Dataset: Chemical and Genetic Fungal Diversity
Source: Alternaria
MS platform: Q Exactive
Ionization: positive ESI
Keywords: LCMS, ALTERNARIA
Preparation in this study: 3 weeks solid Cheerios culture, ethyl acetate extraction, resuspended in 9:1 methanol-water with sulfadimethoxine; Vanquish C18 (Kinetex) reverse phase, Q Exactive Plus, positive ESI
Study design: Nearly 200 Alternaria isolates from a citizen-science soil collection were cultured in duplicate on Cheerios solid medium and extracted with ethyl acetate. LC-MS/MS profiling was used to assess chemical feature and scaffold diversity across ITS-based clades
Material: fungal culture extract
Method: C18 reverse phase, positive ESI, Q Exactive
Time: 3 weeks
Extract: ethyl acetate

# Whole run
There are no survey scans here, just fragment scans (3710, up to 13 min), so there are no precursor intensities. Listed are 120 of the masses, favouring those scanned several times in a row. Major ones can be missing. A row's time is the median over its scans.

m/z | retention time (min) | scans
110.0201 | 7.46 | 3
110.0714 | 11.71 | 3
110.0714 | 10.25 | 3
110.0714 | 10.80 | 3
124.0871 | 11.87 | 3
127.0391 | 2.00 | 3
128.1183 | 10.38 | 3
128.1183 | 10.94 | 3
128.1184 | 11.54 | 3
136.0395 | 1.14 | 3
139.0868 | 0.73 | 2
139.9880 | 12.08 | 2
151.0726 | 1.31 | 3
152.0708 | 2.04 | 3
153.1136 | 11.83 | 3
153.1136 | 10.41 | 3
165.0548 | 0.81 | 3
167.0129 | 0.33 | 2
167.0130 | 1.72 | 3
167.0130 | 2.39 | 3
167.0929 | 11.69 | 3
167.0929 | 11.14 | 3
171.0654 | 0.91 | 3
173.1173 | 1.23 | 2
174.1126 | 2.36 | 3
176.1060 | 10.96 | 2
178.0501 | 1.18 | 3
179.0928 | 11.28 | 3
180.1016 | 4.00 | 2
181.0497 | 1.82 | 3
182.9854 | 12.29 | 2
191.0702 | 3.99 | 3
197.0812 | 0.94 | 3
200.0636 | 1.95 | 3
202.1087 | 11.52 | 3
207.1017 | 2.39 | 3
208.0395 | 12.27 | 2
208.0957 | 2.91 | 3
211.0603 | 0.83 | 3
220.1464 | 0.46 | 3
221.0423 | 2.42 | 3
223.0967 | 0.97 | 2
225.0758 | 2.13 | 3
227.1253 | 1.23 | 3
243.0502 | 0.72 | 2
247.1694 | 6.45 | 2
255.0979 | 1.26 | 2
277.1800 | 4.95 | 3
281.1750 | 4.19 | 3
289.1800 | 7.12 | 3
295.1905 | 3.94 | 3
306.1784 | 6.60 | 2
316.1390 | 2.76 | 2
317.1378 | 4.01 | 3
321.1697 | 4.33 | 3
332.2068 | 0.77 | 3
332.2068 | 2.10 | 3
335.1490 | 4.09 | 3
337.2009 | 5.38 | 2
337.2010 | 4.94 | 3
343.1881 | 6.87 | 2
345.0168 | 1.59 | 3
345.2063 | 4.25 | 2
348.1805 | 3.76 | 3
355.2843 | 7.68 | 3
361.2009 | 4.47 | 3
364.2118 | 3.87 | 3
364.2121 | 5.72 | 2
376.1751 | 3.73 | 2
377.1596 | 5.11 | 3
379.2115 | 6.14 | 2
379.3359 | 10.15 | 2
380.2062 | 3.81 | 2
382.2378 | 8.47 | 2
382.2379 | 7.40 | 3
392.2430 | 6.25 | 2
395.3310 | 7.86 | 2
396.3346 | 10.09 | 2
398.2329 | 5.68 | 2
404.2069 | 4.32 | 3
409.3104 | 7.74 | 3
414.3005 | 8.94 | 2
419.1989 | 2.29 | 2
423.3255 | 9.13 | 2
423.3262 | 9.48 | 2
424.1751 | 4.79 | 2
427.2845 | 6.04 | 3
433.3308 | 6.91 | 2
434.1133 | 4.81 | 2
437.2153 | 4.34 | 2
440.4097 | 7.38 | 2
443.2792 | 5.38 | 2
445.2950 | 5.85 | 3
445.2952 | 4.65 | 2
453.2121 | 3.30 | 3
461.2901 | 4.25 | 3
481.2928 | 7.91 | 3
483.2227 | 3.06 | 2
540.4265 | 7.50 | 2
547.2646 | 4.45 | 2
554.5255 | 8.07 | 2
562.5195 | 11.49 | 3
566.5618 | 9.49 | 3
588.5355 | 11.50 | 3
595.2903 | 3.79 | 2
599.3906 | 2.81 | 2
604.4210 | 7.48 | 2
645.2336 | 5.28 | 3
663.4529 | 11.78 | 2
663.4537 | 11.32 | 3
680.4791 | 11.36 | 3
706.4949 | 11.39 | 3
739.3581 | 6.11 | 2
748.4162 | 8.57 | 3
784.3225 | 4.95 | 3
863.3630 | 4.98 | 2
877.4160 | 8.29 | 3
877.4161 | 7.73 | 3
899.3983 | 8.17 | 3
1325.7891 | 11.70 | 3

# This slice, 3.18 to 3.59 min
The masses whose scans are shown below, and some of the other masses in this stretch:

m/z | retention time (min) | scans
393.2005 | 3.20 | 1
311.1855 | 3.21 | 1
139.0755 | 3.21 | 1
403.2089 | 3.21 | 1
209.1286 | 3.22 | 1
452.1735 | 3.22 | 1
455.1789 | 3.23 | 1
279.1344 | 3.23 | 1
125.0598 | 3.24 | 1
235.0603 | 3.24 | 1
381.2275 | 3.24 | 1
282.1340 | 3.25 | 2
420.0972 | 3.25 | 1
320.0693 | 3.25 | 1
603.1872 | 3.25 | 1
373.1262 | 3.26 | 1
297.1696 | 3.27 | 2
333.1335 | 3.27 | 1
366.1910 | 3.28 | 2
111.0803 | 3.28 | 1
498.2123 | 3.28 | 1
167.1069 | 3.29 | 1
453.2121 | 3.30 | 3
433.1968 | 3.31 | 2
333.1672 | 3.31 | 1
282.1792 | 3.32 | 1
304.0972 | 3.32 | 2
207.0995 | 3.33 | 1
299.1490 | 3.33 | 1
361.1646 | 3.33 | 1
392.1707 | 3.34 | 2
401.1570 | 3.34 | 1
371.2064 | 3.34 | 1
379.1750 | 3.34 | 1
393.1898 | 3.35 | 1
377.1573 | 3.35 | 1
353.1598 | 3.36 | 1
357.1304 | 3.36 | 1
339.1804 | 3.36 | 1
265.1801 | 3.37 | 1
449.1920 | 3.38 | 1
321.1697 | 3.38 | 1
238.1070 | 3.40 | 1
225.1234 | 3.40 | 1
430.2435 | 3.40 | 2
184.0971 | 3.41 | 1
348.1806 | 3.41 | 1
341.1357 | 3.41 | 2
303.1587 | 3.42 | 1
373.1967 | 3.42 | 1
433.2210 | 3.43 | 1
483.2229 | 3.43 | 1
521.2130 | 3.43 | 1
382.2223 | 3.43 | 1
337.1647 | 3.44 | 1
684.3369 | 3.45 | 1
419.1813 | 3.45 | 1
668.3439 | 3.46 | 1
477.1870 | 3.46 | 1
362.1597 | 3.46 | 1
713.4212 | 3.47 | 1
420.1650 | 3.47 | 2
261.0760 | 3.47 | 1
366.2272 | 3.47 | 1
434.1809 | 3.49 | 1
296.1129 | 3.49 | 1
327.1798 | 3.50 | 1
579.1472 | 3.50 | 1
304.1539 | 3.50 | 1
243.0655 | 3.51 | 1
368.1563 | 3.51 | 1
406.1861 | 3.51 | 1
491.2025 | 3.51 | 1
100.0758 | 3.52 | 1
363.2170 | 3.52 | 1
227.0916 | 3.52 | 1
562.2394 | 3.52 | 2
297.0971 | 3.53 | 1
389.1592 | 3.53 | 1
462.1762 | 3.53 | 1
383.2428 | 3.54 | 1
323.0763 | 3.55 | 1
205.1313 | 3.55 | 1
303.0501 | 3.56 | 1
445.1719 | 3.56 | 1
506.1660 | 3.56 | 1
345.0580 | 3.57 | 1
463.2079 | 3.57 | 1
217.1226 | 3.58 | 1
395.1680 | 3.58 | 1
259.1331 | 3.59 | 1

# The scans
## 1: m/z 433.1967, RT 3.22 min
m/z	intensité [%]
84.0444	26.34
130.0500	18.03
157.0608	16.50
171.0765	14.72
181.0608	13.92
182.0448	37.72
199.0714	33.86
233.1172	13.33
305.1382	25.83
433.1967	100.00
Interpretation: Likely formula C22H28N2O7 ([M+H]+, ion C22H29N2O7+). (p = 0.78). Likely class: Carboxylic acids and derivatives.
Peaks:
- 84.0444 C4H6NO+
- 130.0500 C5H8NO3+
- 157.0608 C6H9N2O3+
- 171.0765 C7H11N2O3+
- 181.0608 C8H9N2O3+
- 182.0448 C8H8NO4+
- 199.0714 C8H11N2O4+
- 233.1172 C14H17O3+
- 305.1382 C17H21O5+
- 433.1967 C22H29N2O7+ precursor

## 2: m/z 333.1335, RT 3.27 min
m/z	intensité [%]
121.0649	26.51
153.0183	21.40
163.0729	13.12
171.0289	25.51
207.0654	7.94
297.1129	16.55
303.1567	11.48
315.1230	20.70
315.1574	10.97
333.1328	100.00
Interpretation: Ion formula probably C18H21O6+. (p = 0.79).
Peaks:
- 121.0649 C8H9O+
- 153.0183 C7H5O4+
- 171.0289 C7H7O5+
- 207.0654 C11H11O4+
- 297.1129 C18H17O4+
- 315.1230 C18H19O5+
- 333.1328 C18H21O6+ precursor

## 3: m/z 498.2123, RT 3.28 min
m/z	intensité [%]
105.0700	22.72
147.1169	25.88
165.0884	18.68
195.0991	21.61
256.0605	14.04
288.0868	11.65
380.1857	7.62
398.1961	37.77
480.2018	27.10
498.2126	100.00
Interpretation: Composition C27H32NO8+; not identified further. (p = 0.90).
Peaks:
- 105.0700 C8H9+
- 147.1169 C11H15+
- 256.0605 C14H10NO4+
- 288.0868 C15H14NO5+
- 380.1857 C23H26NO4+
- 398.1961 C23H28NO5+
- 480.2018 C27H30NO7+
- 498.2126 C27H32NO8+ precursor

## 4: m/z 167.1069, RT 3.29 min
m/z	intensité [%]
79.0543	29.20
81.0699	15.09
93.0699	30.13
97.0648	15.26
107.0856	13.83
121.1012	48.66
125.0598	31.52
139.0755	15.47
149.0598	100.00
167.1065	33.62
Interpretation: Composition C10H15O2+; not identified further. (p = 1.00).
Peaks:
- 79.0543 C6H7+
- 81.0699 C6H9+
- 93.0699 C7H9+
- 97.0648 C6H9O+
- 107.0856 C8H11+
- 121.1012 C9H13+
- 125.0598 C7H9O2+
- 139.0755 C8H11O2+
- 167.1065 C10H15O2+ precursor

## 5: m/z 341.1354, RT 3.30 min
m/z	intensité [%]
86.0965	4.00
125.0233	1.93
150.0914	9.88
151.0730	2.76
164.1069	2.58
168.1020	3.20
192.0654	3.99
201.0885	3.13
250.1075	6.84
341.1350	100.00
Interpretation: Small ions: 164.1069 C10H14NO+, 150.0914 C9H12NO+, 125.0233 C6H5O3+, 86.0965 C5H12N+. Often a marker: 86.0965 (leucine or isoleucine immonium); isomers are possible. No formula scored well. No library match.

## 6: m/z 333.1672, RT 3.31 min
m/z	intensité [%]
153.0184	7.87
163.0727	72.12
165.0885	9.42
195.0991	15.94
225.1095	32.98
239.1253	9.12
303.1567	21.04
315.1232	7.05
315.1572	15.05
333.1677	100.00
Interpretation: Ion formula probably C17H26NaO5+. (p = 0.82).
Peaks:
- 153.0184 C7H5O4+
- 163.0727 C8H12NaO2+
- 165.0885 C8H14NaO2+
- 195.0991 C9H16NaO3+
- 225.1095 C10H18NaO4+
- 239.1253 C11H20NaO4+
- 303.1567 C16H24NaO4+
- 315.1572 C17H24NaO4+
- 333.1677 C17H26NaO5+ precursor

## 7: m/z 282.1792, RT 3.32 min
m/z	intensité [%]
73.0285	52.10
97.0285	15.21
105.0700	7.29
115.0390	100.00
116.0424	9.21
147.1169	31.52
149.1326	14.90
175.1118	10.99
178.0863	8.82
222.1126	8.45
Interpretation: Small ions: 115.0390 C5H7O3+, 73.0285 C3H5O2+. No formula scored well. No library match.

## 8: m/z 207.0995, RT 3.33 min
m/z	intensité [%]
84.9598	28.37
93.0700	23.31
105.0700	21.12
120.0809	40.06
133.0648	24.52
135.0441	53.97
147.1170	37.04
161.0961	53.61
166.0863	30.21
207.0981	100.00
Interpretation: Small ions: 93.0700 C7H9+. No formula scored well. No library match.

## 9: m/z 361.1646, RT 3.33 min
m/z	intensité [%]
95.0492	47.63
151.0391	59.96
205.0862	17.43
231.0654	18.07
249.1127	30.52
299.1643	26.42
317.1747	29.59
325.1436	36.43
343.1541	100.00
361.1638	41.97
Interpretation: Composition C20H25O6+; not identified further. (p = 1.00).
Peaks:
- 95.0492 C6H7O+
- 151.0391 C8H7O3+
- 205.0862 C12H13O3+
- 231.0654 C13H11O4+
- 249.1127 C14H17O4+
- 299.1643 C19H23O3+
- 317.1747 C19H25O4+
- 325.1436 C20H21O4+
- 343.1541 C20H23O5+
- 361.1638 C20H25O6+ precursor

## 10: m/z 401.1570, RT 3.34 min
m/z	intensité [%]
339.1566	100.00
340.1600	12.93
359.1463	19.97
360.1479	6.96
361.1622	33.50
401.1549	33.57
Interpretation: Likely formula C20H26O7 ([M+Na]+, ion C20H26NaO7+). (p = 0.92).
Peaks:
- 339.1566 C19H24NaO4+
- 359.1463 C18H24NaO6+
- 401.1549 C20H26NaO7+ precursor

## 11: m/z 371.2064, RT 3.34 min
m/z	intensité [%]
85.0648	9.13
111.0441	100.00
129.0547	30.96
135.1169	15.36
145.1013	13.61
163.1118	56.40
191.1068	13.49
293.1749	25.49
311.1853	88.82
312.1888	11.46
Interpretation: Likely formula C19H30O7 ([M+H]+, ion C19H31O7+). (p = 0.88).
Peaks:
- 85.0648 C5H9O+
- 111.0441 C6H7O2+
- 129.0547 C6H9O3+
- 135.1169 C10H15+
- 145.1013 C11H13+
- 163.1118 C11H15O+
- 191.1068 C12H15O2+
- 293.1749 C17H25O4+
- 311.1853 C17H27O5+

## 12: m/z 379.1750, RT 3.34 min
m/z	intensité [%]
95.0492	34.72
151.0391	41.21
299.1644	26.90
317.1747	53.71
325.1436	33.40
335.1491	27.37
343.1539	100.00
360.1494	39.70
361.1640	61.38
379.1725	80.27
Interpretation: Comes out with scan 10, and together they fit one molecule, C20H26O7, as [M+Na]+ there and [M+H]+ here. Without that clue: Precursor loses H2O to 361.1640, 2 H2O to 343.1539, 3 H2O to 325.1436. Small ions: 95.0492 C6H7O+. No formula scored well. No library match.

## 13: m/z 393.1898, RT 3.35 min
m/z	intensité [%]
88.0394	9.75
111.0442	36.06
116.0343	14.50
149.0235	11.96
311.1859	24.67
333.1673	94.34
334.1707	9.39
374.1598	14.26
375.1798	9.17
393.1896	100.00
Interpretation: Appears at about the same time as scan 11, and the two masses fit one molecule, C19H30O7, as [M+H]+ there and [M+Na]+ here. That would make the ion C19H30NaO7+.
Peaks:
- 111.0442 C6H7O2+
- 149.0235 C8H5O3+
- 311.1859 C17H27O5+
- 333.1673 C17H26NaO5+
- 393.1896 C19H30NaO7+ precursor

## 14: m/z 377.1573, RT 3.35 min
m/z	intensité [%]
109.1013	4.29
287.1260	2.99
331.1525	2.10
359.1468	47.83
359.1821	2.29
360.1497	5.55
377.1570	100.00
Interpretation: Likely formula C18H26O7 ([M+Na]+, ion C18H26NaO7+). (p = 0.78).
Peaks:
- 109.1013 C8H13+
- 287.1260 C15H20NaO4+
- 331.1525 C17H24NaO5+
- 359.1468 C18H24NaO6+
- 377.1570 C18H26NaO7+ precursor

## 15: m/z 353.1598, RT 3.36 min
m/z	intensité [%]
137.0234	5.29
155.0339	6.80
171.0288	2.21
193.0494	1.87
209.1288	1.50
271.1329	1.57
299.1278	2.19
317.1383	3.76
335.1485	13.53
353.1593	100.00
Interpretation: Likely formula C18H24O7 ([M+H]+, ion C18H25O7+). (p = 0.81).
Peaks:
- 137.0234 C7H5O3+
- 155.0339 C7H7O4+
- 171.0288 C7H7O5+
- 193.0494 C10H9O4+
- 271.1329 C17H19O3+
- 299.1278 C18H19O4+
- 317.1383 C18H21O5+
- 335.1485 C18H23O6+
- 353.1593 C18H25O7+ precursor

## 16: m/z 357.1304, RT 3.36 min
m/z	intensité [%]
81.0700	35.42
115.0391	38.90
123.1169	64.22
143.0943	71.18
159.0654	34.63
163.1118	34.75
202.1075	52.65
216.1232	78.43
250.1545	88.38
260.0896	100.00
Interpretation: Small ions: 163.1118 C11H15O+, 159.0654 C7H11O4+, 123.1169 C9H15+, 115.0391 C5H7O3+, 81.0700 C6H9+. No formula scored well. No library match.

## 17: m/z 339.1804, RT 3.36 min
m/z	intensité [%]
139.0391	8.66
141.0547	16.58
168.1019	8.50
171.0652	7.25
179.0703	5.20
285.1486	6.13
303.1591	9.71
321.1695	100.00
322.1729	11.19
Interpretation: Likely formula C18H26O6 ([M+H]+, ion C18H27O6+). (p = 0.94).
Peaks:
- 139.0391 C7H7O3+
- 141.0547 C7H9O3+
- 171.0652 C8H11O4+
- 179.0703 C10H11O3+
- 285.1486 C18H21O3+
- 303.1591 C18H23O4+
- 321.1695 C18H25O5+

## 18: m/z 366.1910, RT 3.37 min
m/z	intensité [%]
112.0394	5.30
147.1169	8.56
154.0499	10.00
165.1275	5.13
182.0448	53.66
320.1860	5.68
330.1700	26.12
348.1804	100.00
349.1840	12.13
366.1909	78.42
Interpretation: Likely formula C19H27NO6 ([M+H]+, ion C19H28NO6+). (p = 0.97).
Peaks:
- 112.0394 C5H6NO2+
- 147.1169 C11H15+
- 154.0499 C7H8NO3+
- 165.1275 C11H17O+
- 182.0448 C8H8NO4+
- 320.1860 C18H26NO4+
- 330.1700 C19H24NO4+
- 348.1804 C19H26NO5+
- 366.1909 C19H28NO6+ precursor

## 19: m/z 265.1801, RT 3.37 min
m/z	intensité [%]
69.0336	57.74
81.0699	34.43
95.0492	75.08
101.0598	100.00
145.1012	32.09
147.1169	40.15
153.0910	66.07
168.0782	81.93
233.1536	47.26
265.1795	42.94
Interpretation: Composition C16H25O3+; not identified further. (p = 0.99).
Peaks:
- 69.0336 C4H5O+
- 81.0699 C6H9+
- 95.0492 C6H7O+
- 101.0598 C5H9O2+
- 145.1012 C11H13+
- 147.1169 C11H15+
- 153.0910 C9H13O2+
- 168.0782 C9H12O3+•
- 233.1536 C15H21O2+
- 265.1795 C16H25O3+ precursor

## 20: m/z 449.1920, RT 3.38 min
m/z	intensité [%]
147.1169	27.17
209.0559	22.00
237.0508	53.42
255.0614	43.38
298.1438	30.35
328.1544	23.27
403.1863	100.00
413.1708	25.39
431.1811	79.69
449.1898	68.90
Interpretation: Likely formula C22H28N2O8 ([M+H]+, ion C22H29N2O8+). (p = 0.84).
Peaks:
- 147.1169 C11H15+
- 209.0559 C9H9N2O4+
- 237.0508 C10H9N2O5+
- 255.0614 C10H11N2O6+
- 298.1438 C18H20NO3+
- 328.1544 C19H22NO4+
- 403.1863 C21H27N2O6+
- 413.1708 C22H25N2O6+
- 431.1811 C22H27N2O7+
- 449.1898 C22H29N2O8+ precursor

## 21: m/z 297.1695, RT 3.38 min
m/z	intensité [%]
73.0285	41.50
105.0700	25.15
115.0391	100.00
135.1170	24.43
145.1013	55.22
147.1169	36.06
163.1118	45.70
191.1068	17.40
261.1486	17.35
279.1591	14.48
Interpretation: Composition C16H25O5+; not identified further. (p = 0.93).
Peaks:
- 73.0285 C3H5O2+
- 105.0700 C8H9+
- 115.0391 C5H7O3+
- 135.1170 C10H15+
- 145.1013 C11H13+
- 147.1169 C11H15+
- 163.1118 C11H15O+
- 191.1068 C12H15O2+
- 261.1486 C16H21O3+
- 279.1591 C16H23O4+

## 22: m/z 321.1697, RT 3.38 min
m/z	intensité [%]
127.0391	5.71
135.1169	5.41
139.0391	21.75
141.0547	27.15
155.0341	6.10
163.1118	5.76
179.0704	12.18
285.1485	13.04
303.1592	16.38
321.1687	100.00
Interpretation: Comes out with scan 17, and together they fit one molecule, C18H26O6, as [M+H]+ there and [M+H-H2O]+ here. So this ion is probably C18H25O5+.
Peaks:
- 127.0391 C6H7O3+
- 135.1169 C10H15+
- 139.0391 C7H7O3+
- 141.0547 C7H9O3+
- 155.0341 C7H7O4+
- 163.1118 C11H15O+
- 179.0704 C10H11O3+
- 285.1485 C18H21O3+
- 303.1592 C18H23O4+
- 321.1687 C18H25O5+ precursor

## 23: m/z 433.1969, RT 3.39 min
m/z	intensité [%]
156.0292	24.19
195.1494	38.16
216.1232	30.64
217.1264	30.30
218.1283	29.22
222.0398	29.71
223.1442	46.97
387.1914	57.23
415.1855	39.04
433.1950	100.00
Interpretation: Ion formula probably C22H29N2O7+. (p = 0.82).
Peaks:
- 156.0292 C6H6NO4+
- 195.1494 C11H19N2O+
- 216.1232 C10H18NO4+
- 222.0398 C10H8NO5+
- 223.1442 C12H19N2O2+
- 387.1914 C21H27N2O5+
- 415.1855 C22H27N2O6+
- 433.1950 C22H29N2O7+ precursor

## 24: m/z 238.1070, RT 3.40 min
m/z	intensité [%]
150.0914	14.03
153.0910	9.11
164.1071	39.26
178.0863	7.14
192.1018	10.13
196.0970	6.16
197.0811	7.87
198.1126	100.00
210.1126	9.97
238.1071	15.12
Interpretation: Composition C12H16NO4+; not identified further. (p = 0.98).
Candidates for C12H15NO4 [M+H]+, with the chance of each:
- CC1OC(=O)C(n2c(C=O)ccc2CO)C1C 0.10
- not listed 0.90
Peaks:
- 150.0914 C9H12NO+
- 153.0910 C9H13O2+
- 164.1071 C10H14NO+
- 178.0863 C10H12NO2+
- 192.1018 C11H14NO2+
- 196.0970 C10H14NO3+
- 197.0811 C10H13O4+
- 210.1126 C11H16NO3+
- 238.1071 C12H16NO4+ precursor

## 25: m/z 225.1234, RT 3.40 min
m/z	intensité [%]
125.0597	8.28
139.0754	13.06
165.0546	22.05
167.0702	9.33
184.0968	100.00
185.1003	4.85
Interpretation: Ion formula probably C11H17N2O3+. (p = 0.51).
Peaks:
- 125.0597 C7H9O2+
- 139.0754 C8H11O2+
- 165.0546 C9H9O3+
- 167.0702 C9H11O3+
- 184.0968 C9H14NO3+

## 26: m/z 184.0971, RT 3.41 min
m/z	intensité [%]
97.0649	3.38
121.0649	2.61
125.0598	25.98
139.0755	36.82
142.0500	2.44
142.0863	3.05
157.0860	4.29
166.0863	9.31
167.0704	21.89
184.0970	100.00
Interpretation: Composition C9H14NO3+; not identified further. (p = 1.00).
Peaks:
- 97.0649 C6H9O+
- 121.0649 C8H9O+
- 125.0598 C7H9O2+
- 139.0755 C8H11O2+
- 142.0500 C6H8NO3+
- 142.0863 C7H12NO2+
- 157.0860 C8H13O3+
- 166.0863 C9H12NO2+
- 167.0704 C9H11O3+
- 184.0970 C9H14NO3+ precursor

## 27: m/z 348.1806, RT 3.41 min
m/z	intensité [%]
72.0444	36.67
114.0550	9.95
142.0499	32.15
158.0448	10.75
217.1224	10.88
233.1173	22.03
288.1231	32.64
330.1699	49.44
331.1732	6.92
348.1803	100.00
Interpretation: Composition C19H26NO5+; not identified further. (p = 1.00).
Peaks:
- 72.0444 C3H6NO+
- 114.0550 C5H8NO2+
- 142.0499 C6H8NO3+
- 158.0448 C6H8NO4+
- 217.1224 C14H17O2+
- 233.1173 C14H17O3+
- 288.1231 C16H18NO4+
- 330.1699 C19H24NO4+
- 348.1803 C19H26NO5+ precursor

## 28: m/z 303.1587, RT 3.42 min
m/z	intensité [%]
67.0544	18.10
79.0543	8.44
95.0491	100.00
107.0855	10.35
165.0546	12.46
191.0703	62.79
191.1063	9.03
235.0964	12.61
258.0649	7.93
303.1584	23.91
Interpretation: Composition C18H23O4+; not identified further. (p = 1.00).
Peaks:
- 67.0544 C5H7+
- 79.0543 C6H7+
- 95.0491 C6H7O+
- 107.0855 C8H11+
- 165.0546 C9H9O3+
- 191.0703 C11H11O3+
- 191.1063 C12H15O2+
- 235.0964 C13H15O4+
- 303.1584 C18H23O4+ precursor

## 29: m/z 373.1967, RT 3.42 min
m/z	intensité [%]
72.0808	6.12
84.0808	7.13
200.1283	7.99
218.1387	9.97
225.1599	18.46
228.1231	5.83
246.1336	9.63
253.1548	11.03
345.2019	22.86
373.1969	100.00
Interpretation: Likely formula C17H28N2O7 ([M+H]+, ion C17H29N2O7+). (p = 0.84).
Peaks:
- 72.0808 C4H10N+
- 84.0808 C5H10N+
- 200.1283 C10H18NO3+
- 218.1387 C10H20NO4+
- 225.1599 C12H21N2O2+
- 228.1231 C11H18NO4+
- 246.1336 C11H20NO5+
- 253.1548 C13H21N2O3+
- 345.2019 C16H29N2O6+
- 373.1969 C17H29N2O7+ precursor

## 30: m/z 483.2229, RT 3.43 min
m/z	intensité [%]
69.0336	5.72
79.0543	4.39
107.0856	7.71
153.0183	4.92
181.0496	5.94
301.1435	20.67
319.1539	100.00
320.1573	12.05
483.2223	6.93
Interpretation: Ion formula probably C24H35O10+. (p = 0.65).
Peaks:
- 69.0336 C4H5O+
- 79.0543 C6H7+
- 107.0856 C8H11+
- 153.0183 C7H5O4+
- 181.0496 C9H9O4+
- 301.1435 C18H21O4+
- 319.1539 C18H23O5+
- 483.2223 C24H35O10+ precursor

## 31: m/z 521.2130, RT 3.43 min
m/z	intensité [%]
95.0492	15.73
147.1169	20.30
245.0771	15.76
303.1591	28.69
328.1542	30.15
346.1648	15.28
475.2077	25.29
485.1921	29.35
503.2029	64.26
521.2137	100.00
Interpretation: Ion formula probably C25H33N2O10+. (p = 0.79).
Peaks:
- 95.0492 C6H7O+
- 147.1169 C11H15+
- 245.0771 C9H13N2O6+
- 303.1591 C18H23O4+
- 328.1542 C19H22NO4+
- 346.1648 C19H24NO5+
- 475.2077 C24H31N2O8+
- 485.1921 C25H29N2O8+
- 503.2029 C25H31N2O9+
- 521.2137 C25H33N2O10+ precursor

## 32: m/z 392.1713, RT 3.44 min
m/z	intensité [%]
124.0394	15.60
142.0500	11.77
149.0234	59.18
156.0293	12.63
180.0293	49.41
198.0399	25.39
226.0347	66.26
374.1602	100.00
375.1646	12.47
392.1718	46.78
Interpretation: Likely formula C20H25NO7 ([M+H]+, ion C20H26NO7+). (p = 0.82).
Peaks:
- 124.0394 C6H6NO2+
- 142.0500 C6H8NO3+
- 149.0234 C8H5O3+
- 156.0293 C6H6NO4+
- 180.0293 C8H6NO4+
- 198.0399 C8H8NO5+
- 226.0347 C9H8NO6+
- 374.1602 C20H24NO6+
- 392.1718 C20H26NO7+ precursor

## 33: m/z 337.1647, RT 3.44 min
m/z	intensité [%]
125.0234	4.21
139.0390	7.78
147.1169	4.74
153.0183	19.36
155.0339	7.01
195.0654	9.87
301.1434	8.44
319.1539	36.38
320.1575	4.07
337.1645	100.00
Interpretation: Composition C18H25O6+; not identified further. (p = 0.99).
Peaks:
- 125.0234 C6H5O3+
- 139.0390 C7H7O3+
- 147.1169 C11H15+
- 153.0183 C7H5O4+
- 155.0339 C7H7O4+
- 195.0654 C10H11O4+
- 301.1434 C18H21O4+
- 319.1539 C18H23O5+
- 337.1645 C18H25O6+ precursor

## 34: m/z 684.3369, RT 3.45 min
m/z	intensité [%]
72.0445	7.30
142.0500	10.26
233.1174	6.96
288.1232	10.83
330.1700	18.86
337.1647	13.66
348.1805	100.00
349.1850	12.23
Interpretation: Small ions: 142.0500 C6H8NO3+, 72.0445 C3H6NO+. Ranked ion formulas (unconfirmed): C37H50NO11+ 0.11; C35H51NNaO11+ 0.08. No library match.

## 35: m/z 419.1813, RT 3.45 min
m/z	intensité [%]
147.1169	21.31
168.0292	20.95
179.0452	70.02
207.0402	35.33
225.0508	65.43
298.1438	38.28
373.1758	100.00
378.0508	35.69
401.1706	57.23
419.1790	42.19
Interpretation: Composition C21H27N2O7+; not identified further. (p = 0.97). Likely class: Carboxylic acids and derivatives.
Peaks:
- 147.1169 C11H15+
- 168.0292 C7H6NO4+
- 179.0452 C8H7N2O3+
- 207.0402 C9H7N2O4+
- 225.0508 C9H9N2O5+
- 298.1438 C18H20NO3+
- 373.1758 C20H25N2O5+
- 401.1706 C21H25N2O6+
- 419.1790 C21H27N2O7+ precursor

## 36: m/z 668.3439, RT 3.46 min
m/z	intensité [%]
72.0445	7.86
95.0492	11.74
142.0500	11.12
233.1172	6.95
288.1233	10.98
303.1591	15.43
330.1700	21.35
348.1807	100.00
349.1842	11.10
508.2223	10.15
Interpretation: Small ions: 142.0500 C6H8NO3+, 95.0492 C6H7O+, 72.0445 C3H6NO+. No formula scored well. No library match.

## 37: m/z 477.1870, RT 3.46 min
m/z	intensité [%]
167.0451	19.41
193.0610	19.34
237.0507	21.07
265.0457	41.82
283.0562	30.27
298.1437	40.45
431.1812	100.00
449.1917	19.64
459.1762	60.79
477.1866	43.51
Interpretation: Likely formula C23H28N2O9 ([M+H]+, ion C23H29N2O9+). (p = 0.93).
Peaks:
- 167.0451 C7H7N2O3+
- 193.0610 C9H9N2O3+
- 237.0507 C10H9N2O5+
- 265.0457 C11H9N2O6+
- 283.0562 C11H11N2O7+
- 298.1437 C18H20NO3+
- 431.1812 C22H27N2O7+
- 449.1917 C22H29N2O8+
- 459.1762 C23H27N2O8+
- 477.1866 C23H29N2O9+ precursor

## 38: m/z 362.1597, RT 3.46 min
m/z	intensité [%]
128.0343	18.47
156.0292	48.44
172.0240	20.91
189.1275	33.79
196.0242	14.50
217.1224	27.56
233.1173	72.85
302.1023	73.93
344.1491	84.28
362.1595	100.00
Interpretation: Likely formula C19H23NO6 ([M+H]+, ion C19H24NO6+). (p = 0.97).
Peaks:
- 128.0343 C5H6NO3+
- 156.0292 C6H6NO4+
- 172.0240 C6H6NO5+
- 189.1275 C13H17O+
- 196.0242 C8H6NO5+
- 217.1224 C14H17O2+
- 233.1173 C14H17O3+
- 302.1023 C16H16NO5+
- 344.1491 C19H22NO5+
- 362.1595 C19H24NO6+ precursor

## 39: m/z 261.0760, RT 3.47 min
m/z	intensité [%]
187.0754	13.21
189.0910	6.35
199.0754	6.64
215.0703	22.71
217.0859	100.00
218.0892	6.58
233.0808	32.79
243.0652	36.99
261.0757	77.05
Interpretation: Composition C14H13O5+; not identified further. (p = 1.00).
Peaks:
- 187.0754 C12H11O2+
- 189.0910 C12H13O2+
- 199.0754 C13H11O2+
- 215.0703 C13H11O3+
- 217.0859 C13H13O3+
- 233.0808 C13H13O4+
- 243.0652 C14H11O4+
- 261.0757 C14H13O5+ precursor

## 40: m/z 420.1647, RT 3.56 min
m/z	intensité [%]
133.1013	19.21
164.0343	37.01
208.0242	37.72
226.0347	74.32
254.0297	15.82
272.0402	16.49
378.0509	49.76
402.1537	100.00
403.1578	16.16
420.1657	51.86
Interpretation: Likely formula C21H25NO8 ([M+H]+, ion C21H26NO8+). (p = 0.96).
Peaks:
- 133.1013 C10H13+
- 164.0343 C8H6NO3+
- 208.0242 C9H6NO5+
- 226.0347 C9H8NO6+
- 254.0297 C10H8NO7+
- 272.0402 C10H10NO8+
- 402.1537 C21H24NO7+
- 420.1657 C21H26NO8+ precursor

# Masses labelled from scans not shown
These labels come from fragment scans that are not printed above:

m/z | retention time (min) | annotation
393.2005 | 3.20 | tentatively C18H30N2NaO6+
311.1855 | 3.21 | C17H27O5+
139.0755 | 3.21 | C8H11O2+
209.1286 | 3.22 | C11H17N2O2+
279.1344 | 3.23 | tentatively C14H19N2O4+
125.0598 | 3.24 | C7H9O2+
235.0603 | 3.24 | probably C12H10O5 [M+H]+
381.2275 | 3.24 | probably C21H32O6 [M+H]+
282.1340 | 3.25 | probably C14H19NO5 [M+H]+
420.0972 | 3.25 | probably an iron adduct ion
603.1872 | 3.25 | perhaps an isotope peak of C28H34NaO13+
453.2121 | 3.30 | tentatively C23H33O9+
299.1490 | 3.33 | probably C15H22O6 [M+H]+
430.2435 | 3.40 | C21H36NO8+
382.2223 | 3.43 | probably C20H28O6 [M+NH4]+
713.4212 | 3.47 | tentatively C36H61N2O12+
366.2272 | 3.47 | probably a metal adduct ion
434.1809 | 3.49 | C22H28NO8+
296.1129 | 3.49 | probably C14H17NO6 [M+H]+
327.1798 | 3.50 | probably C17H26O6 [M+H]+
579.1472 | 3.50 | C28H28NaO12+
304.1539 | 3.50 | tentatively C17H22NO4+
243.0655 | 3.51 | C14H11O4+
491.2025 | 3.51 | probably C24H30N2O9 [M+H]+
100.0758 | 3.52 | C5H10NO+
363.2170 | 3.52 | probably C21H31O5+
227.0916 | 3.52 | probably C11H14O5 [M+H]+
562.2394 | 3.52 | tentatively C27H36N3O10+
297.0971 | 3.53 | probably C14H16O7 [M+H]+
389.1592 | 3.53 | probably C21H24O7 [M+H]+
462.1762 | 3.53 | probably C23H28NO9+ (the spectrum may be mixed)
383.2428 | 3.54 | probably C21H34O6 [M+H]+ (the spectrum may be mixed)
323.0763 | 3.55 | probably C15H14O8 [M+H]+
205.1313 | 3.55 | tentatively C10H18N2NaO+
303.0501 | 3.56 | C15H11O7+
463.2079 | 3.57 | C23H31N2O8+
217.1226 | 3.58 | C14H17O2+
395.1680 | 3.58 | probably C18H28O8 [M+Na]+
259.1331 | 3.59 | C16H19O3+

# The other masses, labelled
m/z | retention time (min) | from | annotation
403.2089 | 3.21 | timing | probably [M+Na]+ of the molecule that gives 381.2275 (C21H32O6)
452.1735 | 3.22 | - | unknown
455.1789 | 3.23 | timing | probably [M+Na]+ of the molecule that gives 433.1968 (C22H28N2O7)
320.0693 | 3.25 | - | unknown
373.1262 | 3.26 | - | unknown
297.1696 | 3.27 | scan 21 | C16H25O5+
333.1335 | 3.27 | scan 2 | tentatively C18H21O6+
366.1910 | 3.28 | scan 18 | probably C19H27NO6 [M+H]+
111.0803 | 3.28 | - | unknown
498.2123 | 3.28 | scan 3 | C27H32NO8+
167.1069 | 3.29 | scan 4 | C10H15O2+
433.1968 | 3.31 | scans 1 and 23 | probably C22H28N2O7 [M+H]+
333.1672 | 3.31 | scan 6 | tentatively C17H26NaO5+
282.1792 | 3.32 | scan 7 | unknown
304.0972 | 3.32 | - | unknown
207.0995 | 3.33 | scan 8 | unknown
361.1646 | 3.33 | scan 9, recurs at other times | C20H25O6+ (perhaps background, or a peak's tail)
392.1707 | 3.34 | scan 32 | probably C20H25NO7 [M+H]+
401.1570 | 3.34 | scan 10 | probably C20H26O7 [M+Na]+
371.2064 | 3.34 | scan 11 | probably C19H30O7 [M+H]+
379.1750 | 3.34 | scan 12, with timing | probably [M+H]+ of the molecule that gives 401.1570 (C20H26O7)
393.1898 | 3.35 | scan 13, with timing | probably [M+Na]+ of the molecule that gives 371.2064 (C19H30O7)
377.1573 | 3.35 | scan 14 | probably C18H26O7 [M+Na]+
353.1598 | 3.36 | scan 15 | probably C18H24O7 [M+H]+
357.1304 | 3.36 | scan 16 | unknown
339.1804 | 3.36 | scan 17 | probably C18H26O6 [M+H]+
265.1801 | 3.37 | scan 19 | C16H25O3+
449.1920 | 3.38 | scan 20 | probably C22H28N2O8 [M+H]+
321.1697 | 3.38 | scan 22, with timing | probably [M+H-H2O]+ of the molecule that gives 339.1804 (C18H26O6)
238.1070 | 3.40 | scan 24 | C12H16NO4+
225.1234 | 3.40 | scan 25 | tentatively C11H17N2O3+
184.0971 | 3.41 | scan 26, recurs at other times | C9H14NO3+ (perhaps background, or a peak's tail)
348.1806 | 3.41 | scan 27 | C19H26NO5+
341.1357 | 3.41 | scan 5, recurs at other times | unknown (perhaps background, or a peak's tail)
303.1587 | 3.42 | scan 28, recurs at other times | C18H23O4+ (perhaps background, or a peak's tail)
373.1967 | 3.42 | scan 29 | probably C17H28N2O7 [M+H]+
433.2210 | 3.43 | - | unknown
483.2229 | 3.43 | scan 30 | tentatively C24H35O10+
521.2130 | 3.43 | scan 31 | tentatively C25H33N2O10+
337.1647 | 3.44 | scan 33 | C18H25O6+
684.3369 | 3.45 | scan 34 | unknown
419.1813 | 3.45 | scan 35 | C21H27N2O7+
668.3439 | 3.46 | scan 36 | unknown
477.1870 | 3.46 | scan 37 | probably C23H28N2O9 [M+H]+
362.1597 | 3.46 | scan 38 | probably C19H23NO6 [M+H]+
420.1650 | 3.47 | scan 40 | probably C21H25NO8 [M+H]+
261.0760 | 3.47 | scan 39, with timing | probably [M+H-2H2O]+ of the molecule that gives 297.0971 (C14H16O7)
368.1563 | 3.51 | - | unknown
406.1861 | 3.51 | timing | probably [M+NH4]+ of the molecule that gives 389.1592 (C21H24O7)
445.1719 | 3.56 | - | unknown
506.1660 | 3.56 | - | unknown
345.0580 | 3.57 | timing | probably [M+Na]+ of the molecule that gives 323.0763 (C15H14O8)

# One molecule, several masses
- At 3.24 min, 2 masses probably come from one molecule, C21H32O6: 381.2275 [M+H]+ and 403.2089 [M+Na]+.
- At 3.31 min, 2 masses probably come from one molecule, C22H28N2O7: 433.1968 [M+H]+ and 455.1789 [M+Na]+.
- At 3.34 min, 2 masses probably come from one molecule, C20H26O7: 401.1570 [M+Na]+ and 379.1750 [M+H]+.
- At 3.34 min, 2 masses probably come from one molecule, C19H30O7: 371.2064 [M+H]+ and 393.1898 [M+Na]+.
- At 3.36 min, 2 masses probably come from one molecule, C18H26O6: 339.1804 [M+H]+ and 321.1697 [M+H-H2O]+.
- At 3.53 min, 2 masses probably come from one molecule, C14H16O7: 297.0971 [M+H]+ and 261.0760 [M+H-2H2O]+.
- At 3.53 min, 2 masses probably come from one molecule, C21H24O7: 389.1592 [M+H]+ and 406.1861 [M+NH4]+.
- At 3.55 min, 2 masses probably come from one molecule, C15H14O8: 323.0763 [M+H]+ and 345.0580 [M+Na]+.